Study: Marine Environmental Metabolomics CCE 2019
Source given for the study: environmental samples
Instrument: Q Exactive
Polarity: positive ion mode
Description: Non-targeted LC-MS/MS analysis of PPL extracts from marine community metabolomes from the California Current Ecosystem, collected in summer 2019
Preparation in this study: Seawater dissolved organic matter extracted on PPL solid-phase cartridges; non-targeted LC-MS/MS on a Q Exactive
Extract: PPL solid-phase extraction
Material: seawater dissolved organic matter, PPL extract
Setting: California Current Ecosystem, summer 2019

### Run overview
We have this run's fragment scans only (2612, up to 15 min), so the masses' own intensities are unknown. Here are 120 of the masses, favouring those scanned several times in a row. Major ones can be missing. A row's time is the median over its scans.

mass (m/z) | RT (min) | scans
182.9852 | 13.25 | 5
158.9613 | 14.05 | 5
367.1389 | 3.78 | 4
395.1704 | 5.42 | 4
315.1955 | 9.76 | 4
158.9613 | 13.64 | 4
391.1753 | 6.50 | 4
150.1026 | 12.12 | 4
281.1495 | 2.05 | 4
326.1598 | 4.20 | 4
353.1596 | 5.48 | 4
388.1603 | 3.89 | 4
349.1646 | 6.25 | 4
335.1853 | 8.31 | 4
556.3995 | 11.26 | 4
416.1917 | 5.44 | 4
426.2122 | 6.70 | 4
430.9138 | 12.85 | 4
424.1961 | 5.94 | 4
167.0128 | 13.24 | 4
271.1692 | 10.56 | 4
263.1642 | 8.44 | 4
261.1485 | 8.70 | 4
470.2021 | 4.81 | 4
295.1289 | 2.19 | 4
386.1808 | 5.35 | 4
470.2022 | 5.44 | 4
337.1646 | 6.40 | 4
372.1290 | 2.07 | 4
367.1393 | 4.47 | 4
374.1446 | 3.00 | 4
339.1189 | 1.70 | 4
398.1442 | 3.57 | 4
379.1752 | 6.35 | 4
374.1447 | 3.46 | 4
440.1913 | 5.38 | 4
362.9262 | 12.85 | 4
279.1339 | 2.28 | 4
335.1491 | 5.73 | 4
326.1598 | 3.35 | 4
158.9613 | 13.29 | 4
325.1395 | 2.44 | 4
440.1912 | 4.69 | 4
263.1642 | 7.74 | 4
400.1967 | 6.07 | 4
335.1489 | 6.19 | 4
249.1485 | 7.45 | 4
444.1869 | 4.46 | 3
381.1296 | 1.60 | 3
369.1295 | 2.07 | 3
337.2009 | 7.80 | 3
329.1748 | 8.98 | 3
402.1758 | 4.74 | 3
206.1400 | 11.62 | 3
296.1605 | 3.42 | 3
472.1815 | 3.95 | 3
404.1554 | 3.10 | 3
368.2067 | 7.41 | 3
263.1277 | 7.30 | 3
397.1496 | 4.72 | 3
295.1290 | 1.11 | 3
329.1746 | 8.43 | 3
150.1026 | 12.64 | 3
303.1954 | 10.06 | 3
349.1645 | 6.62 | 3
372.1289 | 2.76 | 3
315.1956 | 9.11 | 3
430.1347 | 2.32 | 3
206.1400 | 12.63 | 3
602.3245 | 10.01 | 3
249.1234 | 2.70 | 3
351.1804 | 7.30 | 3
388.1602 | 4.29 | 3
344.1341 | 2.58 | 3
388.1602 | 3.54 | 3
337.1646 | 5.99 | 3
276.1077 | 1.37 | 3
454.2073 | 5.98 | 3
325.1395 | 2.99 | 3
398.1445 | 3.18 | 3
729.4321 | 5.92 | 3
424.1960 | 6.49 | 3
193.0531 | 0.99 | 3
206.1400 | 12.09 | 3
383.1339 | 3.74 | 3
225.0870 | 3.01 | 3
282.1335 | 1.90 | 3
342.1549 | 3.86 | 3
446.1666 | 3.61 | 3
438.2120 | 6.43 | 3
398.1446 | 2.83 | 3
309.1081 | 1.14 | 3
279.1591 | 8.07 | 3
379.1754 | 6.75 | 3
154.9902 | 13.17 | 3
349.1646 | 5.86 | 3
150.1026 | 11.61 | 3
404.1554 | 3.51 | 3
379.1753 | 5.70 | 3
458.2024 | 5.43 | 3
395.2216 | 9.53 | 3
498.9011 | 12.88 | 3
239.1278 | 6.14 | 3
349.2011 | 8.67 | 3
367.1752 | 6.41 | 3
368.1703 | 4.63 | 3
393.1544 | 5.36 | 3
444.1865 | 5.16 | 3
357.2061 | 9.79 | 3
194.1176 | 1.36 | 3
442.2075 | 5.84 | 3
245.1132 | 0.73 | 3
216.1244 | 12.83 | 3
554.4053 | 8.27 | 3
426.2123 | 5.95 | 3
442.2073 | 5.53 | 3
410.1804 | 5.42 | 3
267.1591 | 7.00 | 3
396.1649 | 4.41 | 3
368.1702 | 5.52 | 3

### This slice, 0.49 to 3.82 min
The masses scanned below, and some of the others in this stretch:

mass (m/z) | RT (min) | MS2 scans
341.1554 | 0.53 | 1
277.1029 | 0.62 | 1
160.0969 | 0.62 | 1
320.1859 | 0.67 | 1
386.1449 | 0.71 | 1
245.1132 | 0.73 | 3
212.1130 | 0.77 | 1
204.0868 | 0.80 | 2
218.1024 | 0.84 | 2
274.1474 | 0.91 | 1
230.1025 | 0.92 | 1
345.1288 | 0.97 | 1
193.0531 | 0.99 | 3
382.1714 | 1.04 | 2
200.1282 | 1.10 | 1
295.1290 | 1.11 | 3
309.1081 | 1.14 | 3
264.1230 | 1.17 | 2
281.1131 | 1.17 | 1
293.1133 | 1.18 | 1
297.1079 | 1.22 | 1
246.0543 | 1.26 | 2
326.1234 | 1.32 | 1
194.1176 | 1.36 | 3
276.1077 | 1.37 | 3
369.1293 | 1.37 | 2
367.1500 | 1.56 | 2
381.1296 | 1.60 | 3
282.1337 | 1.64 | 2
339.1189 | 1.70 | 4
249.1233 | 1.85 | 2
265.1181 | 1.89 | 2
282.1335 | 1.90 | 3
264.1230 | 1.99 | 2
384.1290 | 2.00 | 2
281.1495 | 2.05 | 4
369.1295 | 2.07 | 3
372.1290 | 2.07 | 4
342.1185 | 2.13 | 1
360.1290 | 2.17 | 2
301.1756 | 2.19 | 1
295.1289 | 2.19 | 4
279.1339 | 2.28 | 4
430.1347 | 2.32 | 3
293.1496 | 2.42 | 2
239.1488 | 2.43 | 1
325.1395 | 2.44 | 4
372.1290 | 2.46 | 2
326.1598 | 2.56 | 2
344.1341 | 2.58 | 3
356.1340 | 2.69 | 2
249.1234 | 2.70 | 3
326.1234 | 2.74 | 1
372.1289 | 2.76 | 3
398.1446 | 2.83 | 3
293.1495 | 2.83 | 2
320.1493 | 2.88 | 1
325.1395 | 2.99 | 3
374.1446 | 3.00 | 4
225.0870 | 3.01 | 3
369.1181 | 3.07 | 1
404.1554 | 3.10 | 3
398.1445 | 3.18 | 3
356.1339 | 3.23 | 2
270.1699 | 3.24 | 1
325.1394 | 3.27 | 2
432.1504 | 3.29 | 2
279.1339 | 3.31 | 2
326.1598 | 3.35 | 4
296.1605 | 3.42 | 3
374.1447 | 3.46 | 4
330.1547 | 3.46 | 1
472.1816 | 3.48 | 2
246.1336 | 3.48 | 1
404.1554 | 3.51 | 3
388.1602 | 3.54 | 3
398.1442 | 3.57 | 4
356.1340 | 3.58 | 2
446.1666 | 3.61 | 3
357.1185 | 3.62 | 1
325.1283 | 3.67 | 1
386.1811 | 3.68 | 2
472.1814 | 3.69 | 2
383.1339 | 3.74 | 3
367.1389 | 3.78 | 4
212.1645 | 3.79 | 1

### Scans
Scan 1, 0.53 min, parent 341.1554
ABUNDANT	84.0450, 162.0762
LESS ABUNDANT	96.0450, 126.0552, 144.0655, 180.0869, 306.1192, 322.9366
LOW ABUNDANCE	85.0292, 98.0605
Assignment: Likely formula C12H24N2O9 ([M+H]+, ion C12H25N2O9+).
Annotated peaks: 84.0450 C4H6NO+; 85.0292 C4H5O2+; 96.0450 C5H6NO+; 98.0605 C5H8NO+; 126.0552 C6H8NO2+; 144.0655 C6H10NO3+; 162.0762 C6H12NO4+; 180.0869 C6H14NO5+; 306.1192 C12H20NO8+ (loss of H2O + NH3)

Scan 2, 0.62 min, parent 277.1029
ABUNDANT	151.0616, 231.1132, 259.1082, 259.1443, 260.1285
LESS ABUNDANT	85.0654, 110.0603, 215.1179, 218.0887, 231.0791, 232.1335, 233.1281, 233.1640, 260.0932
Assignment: By mass alone: 151.0616 C6H7N4O+, 110.0603 C6H8NO+, 85.0654 C5H9O+.

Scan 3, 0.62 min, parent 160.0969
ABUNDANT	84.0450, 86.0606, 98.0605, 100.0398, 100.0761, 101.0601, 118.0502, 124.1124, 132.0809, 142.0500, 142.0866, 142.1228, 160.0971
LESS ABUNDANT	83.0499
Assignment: Composition C7H14NO3+; not identified further.
Annotated peaks: 83.0499 C5H7O+ (loss of C2H7NO2); 84.0450 C4H6NO+ (loss of C3H8O2); 86.0606 C4H8NO+ (loss of C3H6O2); 98.0605 C5H8NO+ (loss of C2H6O2); 100.0398 C4H6NO2+ (loss of C3H8O); 100.0761 C5H10NO+ (loss of C2H4O2); 101.0601 C5H9O2+ (loss of C2H5NO); 118.0502 C4H8NO3+ (loss of C3H6); 142.0866 C7H12NO2+ (loss of H2O); 160.0971 precursor

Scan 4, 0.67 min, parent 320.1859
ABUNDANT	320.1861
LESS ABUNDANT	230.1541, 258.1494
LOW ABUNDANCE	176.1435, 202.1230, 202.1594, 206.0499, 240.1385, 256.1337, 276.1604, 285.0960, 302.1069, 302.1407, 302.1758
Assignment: Best ion formula, uncertain: C18H26NO4+.
Annotated peaks: 176.1435 C12H18N+; 202.1230 C13H16NO+; 202.1594 C14H20N+; 230.1541 C15H20NO+ (loss of C3H6O3); 240.1385 C16H18NO+; 256.1337 C16H18NO2+; 258.1494 C16H20NO2+ (loss of C2H6O2); 276.1604 C16H22NO3+ (loss of C2H4O); 302.1758 C18H24NO3+ (loss of H2O); 320.1861 precursor

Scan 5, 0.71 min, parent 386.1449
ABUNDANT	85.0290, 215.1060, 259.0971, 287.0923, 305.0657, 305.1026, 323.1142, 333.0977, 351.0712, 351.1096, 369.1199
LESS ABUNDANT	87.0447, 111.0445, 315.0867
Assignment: Likely formula C17H20O9 ([M+NH4]+, ion C17H24NO9+).
Annotated peaks: 85.0290 C4H5O2+; 87.0447 C4H7O2+; 111.0445 C6H7O2+; 259.0971 C15H15O4+; 287.0923 C16H15O5+; 305.0657 C15H13O7+; 305.1026 C16H17O6+; 315.0867 C17H15O6+; 333.0977 C17H17O7+ (loss of 2 H2O + NH3); 369.1199 C17H21O9+ (loss of NH3)

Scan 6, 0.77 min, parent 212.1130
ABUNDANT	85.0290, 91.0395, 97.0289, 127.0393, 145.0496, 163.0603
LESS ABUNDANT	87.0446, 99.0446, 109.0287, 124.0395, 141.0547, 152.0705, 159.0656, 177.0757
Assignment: Likely formula C7H14O6 ([M+NH4]+, ion C7H18NO6+).
Annotated peaks: 85.0290 C4H5O2+; 87.0446 C4H7O2+; 91.0395 C3H7O3+; 97.0289 C5H5O2+; 99.0446 C5H7O2+; 109.0287 C6H5O2+; 127.0393 C6H7O3+; 141.0547 C7H9O3+; 145.0496 C6H9O4+; 159.0656 C7H11O4+ (loss of 2 H2O + NH3); 163.0603 C6H11O5+; 177.0757 C7H13O5+ (loss of H2O + NH3)
Structure candidates for C7H14O6 [M+NH4]+, most likely first: Methyl beta-galactoside, COC1OC(CO)C(O)C(O)C1O (0.50); 1-(5-hydroxy-4-methoxy-1,3-dioxan-2-yl)ethane-1,2-diol, COC1OC(C(O)CO)OCC1O (0.11); other (0.39)

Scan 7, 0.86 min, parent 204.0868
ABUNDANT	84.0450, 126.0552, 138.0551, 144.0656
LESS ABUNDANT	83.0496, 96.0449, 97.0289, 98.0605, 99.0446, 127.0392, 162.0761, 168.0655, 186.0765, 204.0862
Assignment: [M+H-H2O]+, C8H15NO6, C1(O)C(CO)OC(O)C(N=C(C)O)C1O, N-acetylglucosamine [level 2] Ambiguous: N-Acetyl-D-Mannosamine (CC(=O)NC(C=O)C(O)C(O)C(O)CO) fits too. Compound class: Organic oxygen compounds > Organooxygen compounds.
Annotated peaks: 84.0450 C4H6NO+; 96.0449 C5H6NO+; 97.0289 C5H5O2+; 98.0605 C5H8NO+; 99.0446 C5H7O2+; 126.0552 C6H8NO2+ (loss of C2H6O3); 127.0392 C6H7O3+ (loss of C2H7NO2); 138.0551 C7H8NO2+; 144.0656 C6H10NO3+ (loss of C2H4O2); 162.0761 C6H12NO4+ (loss of C2H2O); 168.0655 C8H10NO3+ (loss of 2 H2O); 186.0765 C8H12NO4+ (loss of H2O); 204.0862 precursor

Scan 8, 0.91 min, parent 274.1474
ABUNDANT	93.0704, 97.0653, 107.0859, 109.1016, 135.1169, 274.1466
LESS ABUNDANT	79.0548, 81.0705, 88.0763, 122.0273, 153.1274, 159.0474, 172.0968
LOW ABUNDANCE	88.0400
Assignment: Composition C13H24NO3S+; not identified further.
Annotated peaks: 79.0548 C6H7+; 81.0705 C6H9+; 88.0400 C3H6NO2+; 88.0763 C4H10NO+; 93.0704 C7H9+; 97.0653 C6H9O+; 107.0859 C8H11+; 109.1016 C8H13+; 122.0273 C3H8NO2S+; 135.1169 C10H15+; 153.1274 C10H17O+; 159.0474 C7H11O2S+; 172.0968 C8H14NO3+; 274.1466 precursor

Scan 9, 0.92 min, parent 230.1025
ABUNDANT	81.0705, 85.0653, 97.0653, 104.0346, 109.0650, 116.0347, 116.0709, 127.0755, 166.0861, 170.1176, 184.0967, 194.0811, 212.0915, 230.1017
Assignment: Likely formula C10H15NO5 ([M+H]+, ion C10H16NO5+).
Annotated peaks: 81.0705 C6H9+; 85.0653 C5H9O+; 97.0653 C6H9O+; 104.0346 C3H6NO3+; 109.0650 C7H9O+; 116.0347 C4H6NO3+; 116.0709 C5H10NO2+; 127.0755 C7H11O2+; 166.0861 C9H12NO2+ (loss of CH2O2 + H2O); 184.0967 C9H14NO3+ (loss of CH2O2); 194.0811 C10H12NO3+ (loss of 2 H2O); 212.0915 C10H14NO4+ (loss of H2O); 230.1017 precursor

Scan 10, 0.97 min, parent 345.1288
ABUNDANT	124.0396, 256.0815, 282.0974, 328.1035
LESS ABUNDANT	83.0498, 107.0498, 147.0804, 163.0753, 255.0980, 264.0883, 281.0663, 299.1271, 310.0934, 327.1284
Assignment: Composition C14H21N2O8+; not identified further. This ion alone may not settle the call.
Annotated peaks: 83.0498 C5H7O+; 107.0498 C7H7O+; 124.0396 C6H6NO2+; 147.0804 C10H11O+; 163.0753 C10H11O2+; 255.0980 C11H15N2O5+ (loss of C3H6O3); 256.0815 C11H14NO6+ (loss of C3H7NO2); 281.0663 C13H13O7+; 282.0974 C13H16NO6+ (loss of CH5NO2); 310.0934 C14H16NO7+ (loss of H2O + NH3); 328.1035 C14H18NO8+ (loss of NH3)

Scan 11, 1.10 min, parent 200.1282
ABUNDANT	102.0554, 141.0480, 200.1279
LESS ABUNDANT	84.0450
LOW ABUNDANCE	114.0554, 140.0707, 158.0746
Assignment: Composition C10H18NO3+; not identified further.
Annotated peaks: 84.0450 C4H6NO+; 102.0554 C4H8NO2+ (loss of C6H10O); 114.0554 C5H8NO2+ (loss of C5H10O); 140.0707 C7H10NO2+ (loss of C3H8O); 200.1279 precursor

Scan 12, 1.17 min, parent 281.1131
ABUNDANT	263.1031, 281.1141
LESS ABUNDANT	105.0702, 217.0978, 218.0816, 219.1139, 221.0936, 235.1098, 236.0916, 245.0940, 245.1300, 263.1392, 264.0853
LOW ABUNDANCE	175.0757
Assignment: Composition C13H17N2O5+; not identified further.
Annotated peaks: 105.0702 C8H9+; 175.0757 C11H11O2+; 217.0978 C12H13N2O2+ (loss of CH2O2 + H2O); 218.0816 C12H12NO3+ (loss of CH5NO2); 219.1139 C12H15N2O2+ (loss of CH2O3); 236.0916 C12H14NO4+ (loss of CH3NO); 263.1031 C13H15N2O4+ (loss of H2O); 281.1141 precursor

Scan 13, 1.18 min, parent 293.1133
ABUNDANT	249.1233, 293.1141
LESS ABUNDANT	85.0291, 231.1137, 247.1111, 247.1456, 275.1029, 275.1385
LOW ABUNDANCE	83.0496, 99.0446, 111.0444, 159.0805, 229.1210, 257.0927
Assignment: Composition C14H17N2O5+; not identified further.
Annotated peaks: 83.0496 C5H7O+; 85.0291 C4H5O2+; 99.0446 C5H7O2+; 111.0444 C6H7O2+; 159.0805 C11H11O+; 231.1137 C13H15N2O2+ (loss of CH2O3); 249.1233 C13H17N2O3+ (loss of CO2); 257.0927 C14H13N2O3+ (loss of 2 H2O); 275.1029 C14H15N2O4+ (loss of H2O); 293.1141 precursor

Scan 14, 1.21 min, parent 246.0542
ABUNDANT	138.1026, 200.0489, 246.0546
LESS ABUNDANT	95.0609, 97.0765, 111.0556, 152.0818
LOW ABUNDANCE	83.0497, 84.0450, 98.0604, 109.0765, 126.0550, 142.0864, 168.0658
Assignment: Best ion formula, uncertain: C8H12N3O4S+.
Annotated peaks: 83.0497 C5H7O+; 84.0450 C4H6NO+; 95.0609 C5H7N2+; 97.0765 C5H9N2+; 98.0604 C5H8NO+; 109.0765 C6H9N2+; 111.0556 C5H7N2O+; 126.0550 C6H8NO2+; 138.1026 C7H12N3+; 142.0864 C7H12NO2+; 152.0818 C7H10N3O+ (loss of CH2O3S); 168.0658 C8H10NO3+ (loss of H2N2OS); 200.0489 C7H10N3O2S+ (loss of CH2O2); 246.0546 precursor

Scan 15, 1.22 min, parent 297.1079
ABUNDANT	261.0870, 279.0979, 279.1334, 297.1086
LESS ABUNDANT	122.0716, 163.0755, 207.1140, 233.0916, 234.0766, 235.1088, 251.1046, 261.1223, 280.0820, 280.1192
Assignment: Composition C13H17N2O6+; not identified further.
Annotated peaks: 163.0755 C10H11O2+; 207.1140 C11H15N2O2+ (loss of C2H2O4); 234.0766 C12H12NO4+ (loss of CH5NO2); 235.1088 C12H15N2O3+ (loss of CH2O3); 261.0870 C13H13N2O4+ (loss of 2 H2O); 279.0979 C13H15N2O5+ (loss of H2O); 280.0820 C13H14NO6+ (loss of NH3); 297.1086 precursor

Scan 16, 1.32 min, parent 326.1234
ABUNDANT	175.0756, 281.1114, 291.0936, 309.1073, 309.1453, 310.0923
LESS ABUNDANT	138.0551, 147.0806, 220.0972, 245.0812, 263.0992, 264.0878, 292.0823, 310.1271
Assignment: Best ion formula, uncertain: C15H20NO7+.
Annotated peaks: 147.0806 C10H11O+; 175.0756 C11H11O2+; 220.0972 C12H14NO3+; 245.0812 C14H13O4+; 264.0878 C13H14NO5+ (loss of C2H6O2); 292.0823 C14H14NO6+; 310.0923 C14H16NO7+ (loss of CH4)

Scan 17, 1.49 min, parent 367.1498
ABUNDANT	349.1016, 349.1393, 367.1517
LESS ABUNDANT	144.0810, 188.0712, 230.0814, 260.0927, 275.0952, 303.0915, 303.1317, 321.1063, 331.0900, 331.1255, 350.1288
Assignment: Likely formula C17H22N2O7 ([M+H]+, ion C17H23N2O7+).

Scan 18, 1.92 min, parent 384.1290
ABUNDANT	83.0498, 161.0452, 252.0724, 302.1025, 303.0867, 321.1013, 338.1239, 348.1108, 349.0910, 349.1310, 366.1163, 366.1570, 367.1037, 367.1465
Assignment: Composition C17H22NO9+; not identified further.
Annotated peaks: 83.0498 C5H7O+; 161.0452 C6H9O5+; 252.0724 C8H14NO8+; 302.1025 C16H16NO5+; 303.0867 C16H15O6+; 338.1239 C16H20NO7+ (loss of CH2O2); 367.1037 C17H19O9+ (loss of NH3)

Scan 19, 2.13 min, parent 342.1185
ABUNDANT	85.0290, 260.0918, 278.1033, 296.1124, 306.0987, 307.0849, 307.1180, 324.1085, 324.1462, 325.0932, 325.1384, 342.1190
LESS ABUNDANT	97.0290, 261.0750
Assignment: Likely formula C15H19NO8 ([M+H]+, ion C15H20NO8+).
Annotated peaks: 85.0290 C4H5O2+; 97.0290 C5H5O2+; 260.0918 C14H14NO4+; 278.1033 C14H16NO5+ (loss of CH2O2 + H2O); 306.0987 C15H16NO6+ (loss of 2 H2O); 324.1085 C15H18NO7+ (loss of H2O); 325.0932 C15H17O8+ (loss of NH3); 342.1190 precursor

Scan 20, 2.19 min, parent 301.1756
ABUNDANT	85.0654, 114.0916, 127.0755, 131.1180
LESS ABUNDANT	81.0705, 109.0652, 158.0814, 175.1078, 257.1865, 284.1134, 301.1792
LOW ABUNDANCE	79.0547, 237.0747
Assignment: Best ion formula, uncertain: C14H25N2O5+.
Annotated peaks: 79.0547 C6H7+; 81.0705 C6H9+; 85.0654 C5H9O+; 109.0652 C7H9O+; 114.0916 C6H12NO+; 127.0755 C7H11O2+; 131.1180 C6H15N2O+; 158.0814 C7H12NO3+; 175.1078 C7H15N2O3+; 257.1865 C13H25N2O3+ (loss of CO2); 301.1792 precursor

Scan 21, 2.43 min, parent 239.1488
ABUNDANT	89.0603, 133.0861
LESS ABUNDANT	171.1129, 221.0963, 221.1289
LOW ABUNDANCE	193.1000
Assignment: Likely formula C10H22O6 ([M+H]+, ion C10H23O6+). Likely class: Organooxygen compounds.
Annotated peaks: 89.0603 C4H9O2+

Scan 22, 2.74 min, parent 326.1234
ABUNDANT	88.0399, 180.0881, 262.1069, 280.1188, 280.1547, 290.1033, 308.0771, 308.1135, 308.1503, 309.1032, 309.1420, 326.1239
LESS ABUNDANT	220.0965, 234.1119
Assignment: Composition C15H20NO7+; not identified further.
Annotated peaks: 88.0399 C3H6NO2+; 220.0965 C12H14NO3+; 280.1188 C14H18NO5+ (loss of CH2O2); 290.1033 C15H16NO5+ (loss of 2 H2O); 308.1135 C15H18NO6+ (loss of H2O); 326.1239 precursor

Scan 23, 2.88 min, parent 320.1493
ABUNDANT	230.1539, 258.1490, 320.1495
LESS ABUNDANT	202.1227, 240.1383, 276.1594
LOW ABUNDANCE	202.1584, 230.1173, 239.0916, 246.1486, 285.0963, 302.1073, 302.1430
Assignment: Likely formula C17H21NO5 ([M+H]+, ion C17H22NO5+).
Annotated peaks: 202.1227 C13H16NO+; 230.1173 C14H16NO2+ (loss of C3H6O3); 230.1539 C15H20NO+ (loss of C2H2O4); 239.0916 C12H15O5+ (loss of C5H7N); 240.1383 C16H18NO+ (loss of CH4O4); 246.1486 C15H20NO2+ (loss of C2H2O3); 258.1490 C16H20NO2+ (loss of CH2O3); 276.1594 C16H22NO3+ (loss of CO2); 320.1495 precursor

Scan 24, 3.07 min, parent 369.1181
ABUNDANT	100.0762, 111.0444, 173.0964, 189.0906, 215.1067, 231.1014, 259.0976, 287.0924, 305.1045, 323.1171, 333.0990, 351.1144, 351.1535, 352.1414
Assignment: Best ion formula, uncertain: C17H21O9+.

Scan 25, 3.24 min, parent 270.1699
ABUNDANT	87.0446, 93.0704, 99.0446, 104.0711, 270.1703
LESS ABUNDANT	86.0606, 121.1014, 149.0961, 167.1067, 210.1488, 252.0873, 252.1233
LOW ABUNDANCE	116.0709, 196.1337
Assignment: Composition C14H24NO4+; not identified further.
Annotated peaks: 86.0606 C4H8NO+; 87.0446 C4H7O2+; 93.0704 C7H9+; 99.0446 C5H7O2+; 104.0711 C4H10NO2+; 116.0709 C5H10NO2+; 149.0961 C10H13O+; 167.1067 C10H15O2+; 196.1337 C11H18NO2+ (loss of C3H6O2); 210.1488 C12H20NO2+ (loss of C2H4O2); 270.1703 precursor

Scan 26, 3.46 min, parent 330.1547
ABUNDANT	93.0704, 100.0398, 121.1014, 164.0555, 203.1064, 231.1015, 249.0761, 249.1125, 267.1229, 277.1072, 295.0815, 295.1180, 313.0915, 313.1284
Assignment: Composition C15H24NO7+; not identified further.
Annotated peaks: 93.0704 C7H9+; 164.0555 C5H10NO5+; 203.1064 C13H15O2+; 231.1015 C14H15O3+; 249.0761 C13H13O5+; 249.1125 C14H17O4+; 267.1229 C14H19O5+ (loss of CH5NO2); 277.1072 C15H17O5+ (loss of 2 H2O + NH3); 295.1180 C15H19O6+ (loss of H2O + NH3); 313.1284 C15H21O7+ (loss of NH3)

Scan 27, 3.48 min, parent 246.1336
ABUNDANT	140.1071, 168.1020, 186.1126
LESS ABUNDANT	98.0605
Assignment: Likely formula C11H19NO5 ([M+H]+, ion C11H20NO5+).
Annotated peaks: 98.0605 C5H8NO+; 140.1071 C8H14NO+; 168.1020 C9H14NO2+ (loss of C2H6O3); 186.1126 C9H16NO3+ (loss of C2H4O2)

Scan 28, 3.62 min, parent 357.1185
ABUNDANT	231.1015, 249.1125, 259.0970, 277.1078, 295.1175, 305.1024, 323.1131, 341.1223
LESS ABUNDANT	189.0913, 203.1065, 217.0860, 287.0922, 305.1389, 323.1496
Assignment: Best ion formula, uncertain: C16H21O9+. This ion alone may not settle the call.
Annotated peaks: 189.0913 C12H13O2+; 203.1065 C13H15O2+; 217.0860 C13H13O3+; 231.1015 C14H15O3+; 249.1125 C14H17O4+; 259.0970 C15H15O4+; 277.1078 C15H17O5+ (loss of CH4O4); 295.1175 C15H19O6+ (loss of CH2O3)

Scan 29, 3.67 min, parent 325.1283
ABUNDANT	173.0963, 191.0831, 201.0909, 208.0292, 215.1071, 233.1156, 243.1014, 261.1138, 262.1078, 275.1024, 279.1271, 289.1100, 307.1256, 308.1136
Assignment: Neutral losses: CH2O2 + H2O to 261.1138.

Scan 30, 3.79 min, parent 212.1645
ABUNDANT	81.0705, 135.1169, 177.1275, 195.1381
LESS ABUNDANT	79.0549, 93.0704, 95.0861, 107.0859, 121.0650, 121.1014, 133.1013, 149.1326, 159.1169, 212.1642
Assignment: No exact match. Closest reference: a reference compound, NCC1(CC(=O)O)CC2CCCC21 ([M+H]+ 184.1332), shifted by +28.0313 (+C2H4). 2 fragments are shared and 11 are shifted. That gives C12H21NO2 ([M+H]+). The link is tentative.
Annotated peaks: 79.0549 C6H7+; 81.0705 C6H9+; 93.0704 C7H9+; 95.0861 C7H11+; 107.0859 C8H11+; 135.1169 C10H15+ (loss of C2H7NO2); 149.1326 C11H17+ (loss of CH5NO2); 177.1275 C12H17O+ (loss of H2O + NH3); 195.1381 C12H19O2+ (loss of NH3); 212.1642 precursor

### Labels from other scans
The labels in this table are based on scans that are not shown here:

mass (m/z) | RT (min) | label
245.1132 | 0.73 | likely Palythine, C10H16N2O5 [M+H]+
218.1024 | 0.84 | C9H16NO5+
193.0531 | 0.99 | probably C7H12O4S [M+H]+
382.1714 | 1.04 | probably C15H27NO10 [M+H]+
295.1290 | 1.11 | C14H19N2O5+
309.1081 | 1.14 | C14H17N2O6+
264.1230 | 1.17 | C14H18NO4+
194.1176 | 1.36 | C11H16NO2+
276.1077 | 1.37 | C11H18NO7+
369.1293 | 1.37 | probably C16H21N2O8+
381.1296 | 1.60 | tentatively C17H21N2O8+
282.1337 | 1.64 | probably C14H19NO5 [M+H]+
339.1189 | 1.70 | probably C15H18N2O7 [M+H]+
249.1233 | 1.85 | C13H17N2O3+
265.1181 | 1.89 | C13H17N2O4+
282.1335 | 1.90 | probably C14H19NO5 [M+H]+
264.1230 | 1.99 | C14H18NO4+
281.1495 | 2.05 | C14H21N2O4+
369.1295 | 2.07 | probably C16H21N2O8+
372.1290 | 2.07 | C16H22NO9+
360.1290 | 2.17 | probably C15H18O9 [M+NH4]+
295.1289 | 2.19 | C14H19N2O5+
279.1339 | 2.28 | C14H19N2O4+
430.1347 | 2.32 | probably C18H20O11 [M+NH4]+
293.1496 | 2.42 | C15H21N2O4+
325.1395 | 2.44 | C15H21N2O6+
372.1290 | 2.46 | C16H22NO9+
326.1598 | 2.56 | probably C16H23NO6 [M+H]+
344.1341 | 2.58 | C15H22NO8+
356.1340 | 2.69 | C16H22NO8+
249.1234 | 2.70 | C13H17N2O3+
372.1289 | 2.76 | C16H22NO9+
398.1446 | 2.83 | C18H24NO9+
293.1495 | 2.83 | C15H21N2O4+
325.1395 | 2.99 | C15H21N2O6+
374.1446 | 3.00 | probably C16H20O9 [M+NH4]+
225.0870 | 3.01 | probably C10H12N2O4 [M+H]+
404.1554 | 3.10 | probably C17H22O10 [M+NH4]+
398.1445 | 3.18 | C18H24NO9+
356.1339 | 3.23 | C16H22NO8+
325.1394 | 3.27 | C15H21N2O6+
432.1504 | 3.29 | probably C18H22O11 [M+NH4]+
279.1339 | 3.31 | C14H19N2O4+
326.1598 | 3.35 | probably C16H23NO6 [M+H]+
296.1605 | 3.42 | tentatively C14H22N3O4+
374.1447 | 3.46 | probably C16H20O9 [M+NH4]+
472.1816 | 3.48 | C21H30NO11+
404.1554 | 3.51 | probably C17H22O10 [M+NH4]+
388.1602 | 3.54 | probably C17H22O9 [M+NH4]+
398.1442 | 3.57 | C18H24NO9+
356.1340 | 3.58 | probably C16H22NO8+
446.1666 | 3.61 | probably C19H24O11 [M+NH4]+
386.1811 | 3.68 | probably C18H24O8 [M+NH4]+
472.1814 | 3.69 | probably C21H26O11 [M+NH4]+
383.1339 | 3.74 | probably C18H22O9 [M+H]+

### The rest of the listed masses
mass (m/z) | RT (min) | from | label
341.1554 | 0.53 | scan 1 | probably C12H24N2O9 [M+H]+
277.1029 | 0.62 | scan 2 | unknown
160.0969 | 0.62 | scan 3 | C7H14NO3+
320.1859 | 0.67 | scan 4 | tentatively C18H26NO4+
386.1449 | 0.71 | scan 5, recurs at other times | probably C17H20O9 [M+NH4]+ (perhaps background, or a peak's tail)
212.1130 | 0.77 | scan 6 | probably C7H14O6 [M+NH4]+
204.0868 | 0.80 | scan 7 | putatively N-acetylglucosamine or an isomer, C8H15NO6 [M+H-H2O]+
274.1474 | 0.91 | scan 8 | C13H24NO3S+
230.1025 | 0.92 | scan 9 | probably C10H15NO5 [M+H]+
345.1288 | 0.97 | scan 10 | probably C14H21N2O8+
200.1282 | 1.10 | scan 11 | C10H18NO3+
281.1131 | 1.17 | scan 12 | C13H17N2O5+
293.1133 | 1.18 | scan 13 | C14H17N2O5+
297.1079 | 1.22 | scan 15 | C13H17N2O6+
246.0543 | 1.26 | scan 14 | tentatively C8H12N3O4S+
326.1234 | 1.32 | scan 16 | tentatively C15H20NO7+
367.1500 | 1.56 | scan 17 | probably C17H22N2O7 [M+H]+
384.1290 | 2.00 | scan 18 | C17H22NO9+
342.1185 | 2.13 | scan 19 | probably C15H19NO8 [M+H]+
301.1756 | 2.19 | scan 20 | tentatively C14H25N2O5+
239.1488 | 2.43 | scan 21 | probably C10H22O6 [M+H]+
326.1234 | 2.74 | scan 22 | C15H20NO7+
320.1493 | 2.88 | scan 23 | probably C17H21NO5 [M+H]+
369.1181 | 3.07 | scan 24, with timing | probably [M+H-H2O]+ of the molecule that gives 404.1554 (C17H22O10)
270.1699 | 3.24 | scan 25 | C14H24NO4+
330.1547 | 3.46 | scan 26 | C15H24NO7+
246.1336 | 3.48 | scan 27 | probably C11H19NO5 [M+H]+
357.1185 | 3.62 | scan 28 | tentatively C16H21O9+
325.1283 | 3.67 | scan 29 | unknown
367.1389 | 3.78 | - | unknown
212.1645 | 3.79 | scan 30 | probably C12H21NO2 [M+H]+

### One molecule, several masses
- At 3.10 min, 2 masses probably come from one molecule, C17H22O10: 404.1554 [M+NH4]+ and 369.1181 [M+H-H2O]+.